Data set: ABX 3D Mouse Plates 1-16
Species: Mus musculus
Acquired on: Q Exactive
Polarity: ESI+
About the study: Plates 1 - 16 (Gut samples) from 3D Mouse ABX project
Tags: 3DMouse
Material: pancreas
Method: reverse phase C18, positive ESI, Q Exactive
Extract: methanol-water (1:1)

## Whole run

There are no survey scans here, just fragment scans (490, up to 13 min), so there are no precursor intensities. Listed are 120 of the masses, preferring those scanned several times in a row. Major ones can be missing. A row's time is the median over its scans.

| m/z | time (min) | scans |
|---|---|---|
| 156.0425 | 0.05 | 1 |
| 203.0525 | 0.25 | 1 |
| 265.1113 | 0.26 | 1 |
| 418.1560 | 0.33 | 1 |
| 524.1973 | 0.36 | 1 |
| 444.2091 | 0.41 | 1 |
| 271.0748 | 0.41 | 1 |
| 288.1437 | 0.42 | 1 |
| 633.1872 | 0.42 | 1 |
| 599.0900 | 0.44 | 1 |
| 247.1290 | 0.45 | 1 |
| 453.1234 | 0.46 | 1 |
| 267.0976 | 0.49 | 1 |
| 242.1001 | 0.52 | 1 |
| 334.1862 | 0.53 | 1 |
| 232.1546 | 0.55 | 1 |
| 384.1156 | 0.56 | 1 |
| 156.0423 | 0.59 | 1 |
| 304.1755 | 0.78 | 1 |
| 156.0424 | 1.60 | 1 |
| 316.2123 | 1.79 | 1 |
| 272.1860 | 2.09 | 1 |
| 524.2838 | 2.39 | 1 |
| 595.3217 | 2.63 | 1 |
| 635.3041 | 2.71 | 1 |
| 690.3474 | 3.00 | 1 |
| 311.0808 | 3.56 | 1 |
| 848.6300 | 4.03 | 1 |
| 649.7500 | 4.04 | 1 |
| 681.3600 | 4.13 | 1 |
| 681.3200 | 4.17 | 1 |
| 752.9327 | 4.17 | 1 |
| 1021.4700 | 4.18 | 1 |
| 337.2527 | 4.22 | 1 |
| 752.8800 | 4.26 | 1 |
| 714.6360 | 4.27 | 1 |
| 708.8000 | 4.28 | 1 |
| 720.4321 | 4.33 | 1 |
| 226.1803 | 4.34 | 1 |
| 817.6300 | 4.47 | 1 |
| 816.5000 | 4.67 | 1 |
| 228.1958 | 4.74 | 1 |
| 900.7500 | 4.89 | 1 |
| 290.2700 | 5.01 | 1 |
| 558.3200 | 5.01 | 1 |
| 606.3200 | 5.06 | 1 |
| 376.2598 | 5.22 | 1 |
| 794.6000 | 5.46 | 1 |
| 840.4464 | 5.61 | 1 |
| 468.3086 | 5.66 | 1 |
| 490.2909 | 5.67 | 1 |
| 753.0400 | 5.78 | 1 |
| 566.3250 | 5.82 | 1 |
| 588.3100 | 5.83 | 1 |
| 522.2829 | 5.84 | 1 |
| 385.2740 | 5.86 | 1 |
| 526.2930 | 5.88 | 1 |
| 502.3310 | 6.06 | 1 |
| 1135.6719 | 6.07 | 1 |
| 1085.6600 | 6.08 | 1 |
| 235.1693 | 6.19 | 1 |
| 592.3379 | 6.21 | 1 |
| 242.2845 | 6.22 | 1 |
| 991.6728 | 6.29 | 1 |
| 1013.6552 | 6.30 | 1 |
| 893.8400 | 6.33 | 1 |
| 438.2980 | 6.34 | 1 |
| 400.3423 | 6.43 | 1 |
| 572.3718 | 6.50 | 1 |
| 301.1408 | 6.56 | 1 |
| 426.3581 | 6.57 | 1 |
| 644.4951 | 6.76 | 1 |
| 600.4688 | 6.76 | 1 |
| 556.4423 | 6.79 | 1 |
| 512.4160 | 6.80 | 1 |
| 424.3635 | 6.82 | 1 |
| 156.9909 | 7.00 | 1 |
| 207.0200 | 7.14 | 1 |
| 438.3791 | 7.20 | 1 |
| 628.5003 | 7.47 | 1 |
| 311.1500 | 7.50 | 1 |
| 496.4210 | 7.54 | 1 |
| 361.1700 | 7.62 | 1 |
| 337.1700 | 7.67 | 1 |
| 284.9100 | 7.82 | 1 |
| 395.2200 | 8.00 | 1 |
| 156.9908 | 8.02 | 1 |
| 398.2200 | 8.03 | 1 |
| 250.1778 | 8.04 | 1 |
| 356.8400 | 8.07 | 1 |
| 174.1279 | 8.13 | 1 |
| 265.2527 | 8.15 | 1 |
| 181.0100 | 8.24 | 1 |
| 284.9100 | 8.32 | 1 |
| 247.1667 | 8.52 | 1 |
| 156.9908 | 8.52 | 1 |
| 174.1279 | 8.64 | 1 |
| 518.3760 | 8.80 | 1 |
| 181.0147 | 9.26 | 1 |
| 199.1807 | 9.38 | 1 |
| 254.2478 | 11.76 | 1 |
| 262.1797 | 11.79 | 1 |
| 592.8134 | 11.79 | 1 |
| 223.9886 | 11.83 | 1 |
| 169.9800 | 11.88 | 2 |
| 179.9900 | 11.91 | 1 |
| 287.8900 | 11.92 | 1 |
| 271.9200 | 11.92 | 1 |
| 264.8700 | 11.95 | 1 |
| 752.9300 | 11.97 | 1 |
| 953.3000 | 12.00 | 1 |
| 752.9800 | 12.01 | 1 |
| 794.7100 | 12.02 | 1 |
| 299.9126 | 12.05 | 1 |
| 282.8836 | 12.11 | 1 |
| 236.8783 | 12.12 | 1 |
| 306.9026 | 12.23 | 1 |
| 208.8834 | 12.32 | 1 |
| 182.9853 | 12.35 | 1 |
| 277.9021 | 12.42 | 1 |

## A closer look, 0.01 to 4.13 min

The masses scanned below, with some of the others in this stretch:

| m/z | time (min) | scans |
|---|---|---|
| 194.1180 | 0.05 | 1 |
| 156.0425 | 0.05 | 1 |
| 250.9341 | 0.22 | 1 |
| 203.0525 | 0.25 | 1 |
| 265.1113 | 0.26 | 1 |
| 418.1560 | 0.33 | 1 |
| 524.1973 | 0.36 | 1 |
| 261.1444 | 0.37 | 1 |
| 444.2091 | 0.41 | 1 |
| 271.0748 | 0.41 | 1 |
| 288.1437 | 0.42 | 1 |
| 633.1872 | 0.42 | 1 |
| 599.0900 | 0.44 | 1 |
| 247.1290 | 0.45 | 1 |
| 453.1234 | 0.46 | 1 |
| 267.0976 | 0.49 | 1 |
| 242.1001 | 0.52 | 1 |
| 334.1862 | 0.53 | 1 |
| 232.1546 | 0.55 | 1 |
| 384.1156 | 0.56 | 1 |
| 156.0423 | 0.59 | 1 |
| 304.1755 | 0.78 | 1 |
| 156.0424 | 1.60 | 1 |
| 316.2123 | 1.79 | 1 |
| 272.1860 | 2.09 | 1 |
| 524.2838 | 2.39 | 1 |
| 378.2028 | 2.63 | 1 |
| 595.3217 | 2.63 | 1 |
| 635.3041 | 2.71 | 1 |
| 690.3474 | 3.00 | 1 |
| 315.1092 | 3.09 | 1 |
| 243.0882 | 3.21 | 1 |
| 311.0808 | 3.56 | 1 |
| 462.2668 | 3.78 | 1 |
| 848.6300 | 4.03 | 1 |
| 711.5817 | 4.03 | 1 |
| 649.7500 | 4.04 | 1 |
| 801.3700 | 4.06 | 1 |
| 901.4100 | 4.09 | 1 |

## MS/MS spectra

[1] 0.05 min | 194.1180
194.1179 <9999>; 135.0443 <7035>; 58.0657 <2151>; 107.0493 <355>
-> [M]+ of C11H16NO2; best candidate, uncertain: (4-carboxyphenyl)methyl-trimethylazanium, C[N+](C)(C)Cc1ccc(C(=O)O)cc1. Confidence 0.58.
Candidates for C11H16NO2 [M]+, with the chance of each:
- (4-carboxyphenyl)methyl-trimethylazanium, C[N+](C)(C)Cc1ccc(C(=O)O)cc1: 0.58
- (3-carboxyphenyl)methyl-trimethylazanium, C[N+](C)(C)Cc1cccc(C(=O)O)c1: 0.06
- none of these: 0.36

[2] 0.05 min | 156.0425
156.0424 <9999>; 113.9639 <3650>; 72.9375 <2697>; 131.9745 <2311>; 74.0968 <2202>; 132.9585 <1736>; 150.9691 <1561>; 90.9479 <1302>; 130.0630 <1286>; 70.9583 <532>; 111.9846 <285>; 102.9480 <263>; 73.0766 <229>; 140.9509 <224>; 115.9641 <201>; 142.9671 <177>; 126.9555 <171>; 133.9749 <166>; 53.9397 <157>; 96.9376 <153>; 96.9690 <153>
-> Reads as inorganic or metal-containing ion. A better scan would help confirm this. Confidence 0.78.

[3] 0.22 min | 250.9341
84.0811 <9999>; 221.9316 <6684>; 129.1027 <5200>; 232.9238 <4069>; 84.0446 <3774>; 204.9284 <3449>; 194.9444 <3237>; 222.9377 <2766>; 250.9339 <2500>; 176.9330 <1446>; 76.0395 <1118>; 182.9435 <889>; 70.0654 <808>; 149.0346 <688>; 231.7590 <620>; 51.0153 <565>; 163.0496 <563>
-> Mass differences fit H2O to 232.9238, CH2O2 to 204.9284, C2H2O3 to 176.9330.

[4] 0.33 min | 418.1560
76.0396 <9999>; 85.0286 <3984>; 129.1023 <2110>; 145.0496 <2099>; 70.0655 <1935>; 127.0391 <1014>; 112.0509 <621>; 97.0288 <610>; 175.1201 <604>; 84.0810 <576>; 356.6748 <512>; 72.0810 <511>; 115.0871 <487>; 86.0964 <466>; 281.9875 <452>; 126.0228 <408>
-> Tentative composition C14H28NO13+. Confidence 0.51.

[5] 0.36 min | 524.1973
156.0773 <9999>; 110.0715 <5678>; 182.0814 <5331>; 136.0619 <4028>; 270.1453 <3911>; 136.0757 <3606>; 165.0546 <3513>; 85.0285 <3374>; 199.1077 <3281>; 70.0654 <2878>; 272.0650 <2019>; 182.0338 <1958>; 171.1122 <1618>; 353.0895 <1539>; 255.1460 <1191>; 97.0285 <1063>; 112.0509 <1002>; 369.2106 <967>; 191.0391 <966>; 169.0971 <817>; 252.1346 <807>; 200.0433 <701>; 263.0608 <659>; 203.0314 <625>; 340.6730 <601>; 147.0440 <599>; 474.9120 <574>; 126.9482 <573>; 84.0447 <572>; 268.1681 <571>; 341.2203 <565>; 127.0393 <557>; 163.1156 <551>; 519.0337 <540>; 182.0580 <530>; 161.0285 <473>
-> Small ions: 156.0773 C6H10N3O2+, 136.0757 C8H10NO+, 136.0619 C5H6N5+, 110.0715 C5H8N3+, 85.0285 C4H5O2+. Possible markers: 136.0757 (tyrosine immonium), 136.0619 (protonated adenine), 110.0715 (histidine immonium).

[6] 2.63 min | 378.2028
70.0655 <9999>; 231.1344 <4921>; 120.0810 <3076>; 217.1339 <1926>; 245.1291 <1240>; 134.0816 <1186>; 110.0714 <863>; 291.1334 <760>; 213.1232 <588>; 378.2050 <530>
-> Likely formula C19H27N3O5 ([M+H]+, ion C19H28N3O5+). Confidence 0.99.

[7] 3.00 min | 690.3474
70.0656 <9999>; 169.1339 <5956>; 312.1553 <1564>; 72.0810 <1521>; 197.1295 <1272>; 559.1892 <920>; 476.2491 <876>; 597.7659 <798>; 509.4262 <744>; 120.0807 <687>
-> Likely formula C32H47N7O10 ([M+H]+, ion C32H48N7O10+). Confidence 0.95. Likely class: Carboxylic acids and derivatives.
Candidates for C32H47N7O10 [M+H]+, with the chance of each:
- CC(C)C(N)C(=O)NC(CC(=O)O)C(=O)N1CCCC1C(=O)NC(C(=O)NC(CC(N)=O)C(=O)NC(Cc1ccccc1)C(=O)O)C(C)C (in silico): 0.21
- none of these: 0.79

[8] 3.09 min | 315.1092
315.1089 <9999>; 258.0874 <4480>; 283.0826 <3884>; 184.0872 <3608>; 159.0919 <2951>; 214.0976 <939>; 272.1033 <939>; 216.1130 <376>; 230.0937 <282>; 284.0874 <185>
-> Likely formula C15H14N4O4 ([M+H]+, ion C15H15N4O4+). Confidence 0.97. Likely class: Pteridines and derivatives.

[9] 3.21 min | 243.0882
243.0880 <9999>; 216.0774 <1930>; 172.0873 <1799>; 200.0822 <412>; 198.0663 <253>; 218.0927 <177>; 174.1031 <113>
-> Level 2: lumichrome | C12H10N4O2 | [M+H]+ | Cc1cc2nc3nc(O)nc(O)c3nc2cc1C. (Organoheterocyclic compounds > Pteridines and derivatives)

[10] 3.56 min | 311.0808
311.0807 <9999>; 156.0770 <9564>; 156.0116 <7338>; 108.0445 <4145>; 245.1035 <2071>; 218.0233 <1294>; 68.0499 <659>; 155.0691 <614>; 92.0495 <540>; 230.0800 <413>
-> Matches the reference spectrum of Sulfadimethoxine. Formula C12H14N4O4S, ion [M+H]+, structure COc1cc(NS(=O)(=O)c2ccc(N)cc2)nc(OC)n1. Alternative with the same formula: Sulfadoxine (COc1ncnc(NS(=O)(=O)c2ccc(N)cc2)c1OC). Class: Benzenoids / Benzene and substituted derivatives.

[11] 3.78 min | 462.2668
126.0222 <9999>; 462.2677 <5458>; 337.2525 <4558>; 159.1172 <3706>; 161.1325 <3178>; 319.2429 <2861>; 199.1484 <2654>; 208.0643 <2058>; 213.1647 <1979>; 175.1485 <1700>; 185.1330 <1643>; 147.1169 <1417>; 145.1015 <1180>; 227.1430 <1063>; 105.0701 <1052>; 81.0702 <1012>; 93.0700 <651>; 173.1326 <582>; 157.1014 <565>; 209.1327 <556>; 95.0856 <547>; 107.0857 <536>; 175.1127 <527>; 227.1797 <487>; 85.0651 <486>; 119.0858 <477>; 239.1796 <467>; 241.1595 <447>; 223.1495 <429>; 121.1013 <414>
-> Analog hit: taurohyocholic acid | CC(CCC(=O)NCCS(=O)(=O)O)C1CCC2C3C(O)C(O)C4CC(O)CCC4(C)C3CCC12C | [M+H-2H2O]+ | delta -18.0106 | -H2O. Ion formula C26H40NO4S+. The formula is firmer than the structure.

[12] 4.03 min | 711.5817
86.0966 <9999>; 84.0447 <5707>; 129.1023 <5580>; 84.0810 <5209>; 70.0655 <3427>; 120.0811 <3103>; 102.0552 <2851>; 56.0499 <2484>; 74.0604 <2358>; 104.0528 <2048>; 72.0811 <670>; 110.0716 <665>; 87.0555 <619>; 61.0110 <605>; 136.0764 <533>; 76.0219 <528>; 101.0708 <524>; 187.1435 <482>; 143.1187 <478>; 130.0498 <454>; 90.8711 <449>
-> Small ions: 129.1023 C6H13N2O+, 86.0966 C5H12N+, 84.0810 C5H10N+, 84.0447 C4H6NO+, 70.0655 C4H8N+. Possible markers: 86.0966 (leucine or isoleucine immonium), 84.0810 (lysine or pipecolate immonium), 84.0447 (glutamate or glutamine fragment).

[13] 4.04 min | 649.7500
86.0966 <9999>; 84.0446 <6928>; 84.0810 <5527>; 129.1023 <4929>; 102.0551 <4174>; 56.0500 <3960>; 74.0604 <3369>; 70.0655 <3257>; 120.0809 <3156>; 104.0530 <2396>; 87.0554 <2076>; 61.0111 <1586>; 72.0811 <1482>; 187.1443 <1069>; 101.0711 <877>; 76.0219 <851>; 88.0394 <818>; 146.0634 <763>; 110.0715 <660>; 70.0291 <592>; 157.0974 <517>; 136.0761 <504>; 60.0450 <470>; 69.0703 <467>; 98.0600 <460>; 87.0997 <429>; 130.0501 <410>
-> Small ions: 129.1023 C6H13N2O+, 102.0551 C4H8NO2+, 86.0966 C5H12N+, 84.0810 C5H10N+, 84.0446 C4H6NO+. Possible markers: 86.0966 (leucine or isoleucine immonium), 84.0810 (lysine or pipecolate immonium), 84.0446 (glutamate or glutamine fragment).

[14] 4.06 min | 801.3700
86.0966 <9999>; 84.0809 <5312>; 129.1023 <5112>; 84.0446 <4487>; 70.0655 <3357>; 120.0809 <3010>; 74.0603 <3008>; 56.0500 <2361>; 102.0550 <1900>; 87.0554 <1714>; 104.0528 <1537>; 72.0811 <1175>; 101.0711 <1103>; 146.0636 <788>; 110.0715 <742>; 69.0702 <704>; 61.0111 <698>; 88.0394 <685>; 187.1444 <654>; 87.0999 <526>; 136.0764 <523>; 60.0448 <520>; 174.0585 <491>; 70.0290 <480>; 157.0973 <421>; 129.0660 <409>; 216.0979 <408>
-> Small ions: 129.1023 C6H13N2O+, 86.0966 C5H12N+, 84.0809 C5H10N+, 84.0446 C4H6NO+, 70.0655 C4H8N+. Possible markers: 86.0966 (leucine or isoleucine immonium), 84.0809 (lysine or pipecolate immonium), 84.0446 (glutamate or glutamine fragment).

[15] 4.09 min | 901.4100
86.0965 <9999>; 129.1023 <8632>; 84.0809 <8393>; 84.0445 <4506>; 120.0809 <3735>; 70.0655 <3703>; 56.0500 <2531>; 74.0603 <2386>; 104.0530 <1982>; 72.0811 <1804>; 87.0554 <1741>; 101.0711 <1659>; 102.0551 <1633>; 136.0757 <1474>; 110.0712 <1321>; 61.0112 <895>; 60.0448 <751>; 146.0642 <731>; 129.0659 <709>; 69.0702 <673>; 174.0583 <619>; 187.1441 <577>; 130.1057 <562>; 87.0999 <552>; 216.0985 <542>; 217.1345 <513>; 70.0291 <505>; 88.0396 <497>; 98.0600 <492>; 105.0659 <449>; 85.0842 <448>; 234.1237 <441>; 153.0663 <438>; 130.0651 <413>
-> Small ions: 129.1023 C6H13N2O+, 120.0809 C8H10N+, 86.0965 C5H12N+, 84.0809 C5H10N+, 84.0445 C4H6NO+. Possible markers: 120.0809 (phenylalanine immonium), 86.0965 (leucine or isoleucine immonium), 84.0809 (lysine or pipecolate immonium).

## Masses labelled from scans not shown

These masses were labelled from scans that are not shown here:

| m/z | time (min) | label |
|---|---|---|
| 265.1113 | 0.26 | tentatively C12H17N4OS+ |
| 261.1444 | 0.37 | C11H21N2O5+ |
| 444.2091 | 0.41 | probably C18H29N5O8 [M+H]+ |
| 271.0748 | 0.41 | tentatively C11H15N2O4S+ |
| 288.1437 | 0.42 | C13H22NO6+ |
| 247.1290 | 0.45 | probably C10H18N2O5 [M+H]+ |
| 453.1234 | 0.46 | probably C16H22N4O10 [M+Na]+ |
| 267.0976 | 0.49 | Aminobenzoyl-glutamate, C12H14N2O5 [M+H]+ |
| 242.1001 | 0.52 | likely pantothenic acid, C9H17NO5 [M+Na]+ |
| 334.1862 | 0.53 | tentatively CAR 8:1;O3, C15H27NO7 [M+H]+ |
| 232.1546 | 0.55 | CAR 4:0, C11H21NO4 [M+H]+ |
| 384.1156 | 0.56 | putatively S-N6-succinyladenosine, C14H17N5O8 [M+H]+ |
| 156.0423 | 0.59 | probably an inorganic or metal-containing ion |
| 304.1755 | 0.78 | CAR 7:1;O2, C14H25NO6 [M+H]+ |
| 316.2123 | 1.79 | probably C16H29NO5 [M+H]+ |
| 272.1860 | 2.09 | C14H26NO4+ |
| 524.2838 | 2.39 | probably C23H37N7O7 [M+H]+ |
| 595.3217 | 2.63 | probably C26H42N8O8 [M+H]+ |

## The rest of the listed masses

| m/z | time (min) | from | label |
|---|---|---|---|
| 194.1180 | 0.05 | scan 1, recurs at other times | tentatively (4-carboxyphenyl)methyl-trimethylazanium, C11H16NO2 [M]+, usually a lab contaminant (perhaps background, or a peak's tail) |
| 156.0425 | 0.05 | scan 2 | probably an inorganic or metal-containing ion |
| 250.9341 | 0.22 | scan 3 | unassigned |
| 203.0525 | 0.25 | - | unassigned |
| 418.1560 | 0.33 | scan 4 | tentatively C14H28NO13+ |
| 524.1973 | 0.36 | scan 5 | unassigned |
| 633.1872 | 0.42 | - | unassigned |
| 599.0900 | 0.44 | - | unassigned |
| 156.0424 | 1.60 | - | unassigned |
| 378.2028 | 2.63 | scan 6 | probably C19H27N3O5 [M+H]+ |
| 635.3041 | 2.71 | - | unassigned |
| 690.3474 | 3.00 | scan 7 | probably C32H47N7O10 [M+H]+ |
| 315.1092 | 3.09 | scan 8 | probably C15H14N4O4 [M+H]+ |
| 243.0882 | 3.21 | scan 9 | putatively lumichrome, C12H10N4O2 [M+H]+ |
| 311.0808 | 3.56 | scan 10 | putatively Sulfadimethoxine or an isomer, C12H14N4O4S [M+H]+, often an added standard |
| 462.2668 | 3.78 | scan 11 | C26H40NO4S+ |
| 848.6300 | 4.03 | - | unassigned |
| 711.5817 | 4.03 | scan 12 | unassigned |
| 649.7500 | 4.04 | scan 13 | unassigned |
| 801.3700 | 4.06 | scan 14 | unassigned |
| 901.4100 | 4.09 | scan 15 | unassigned |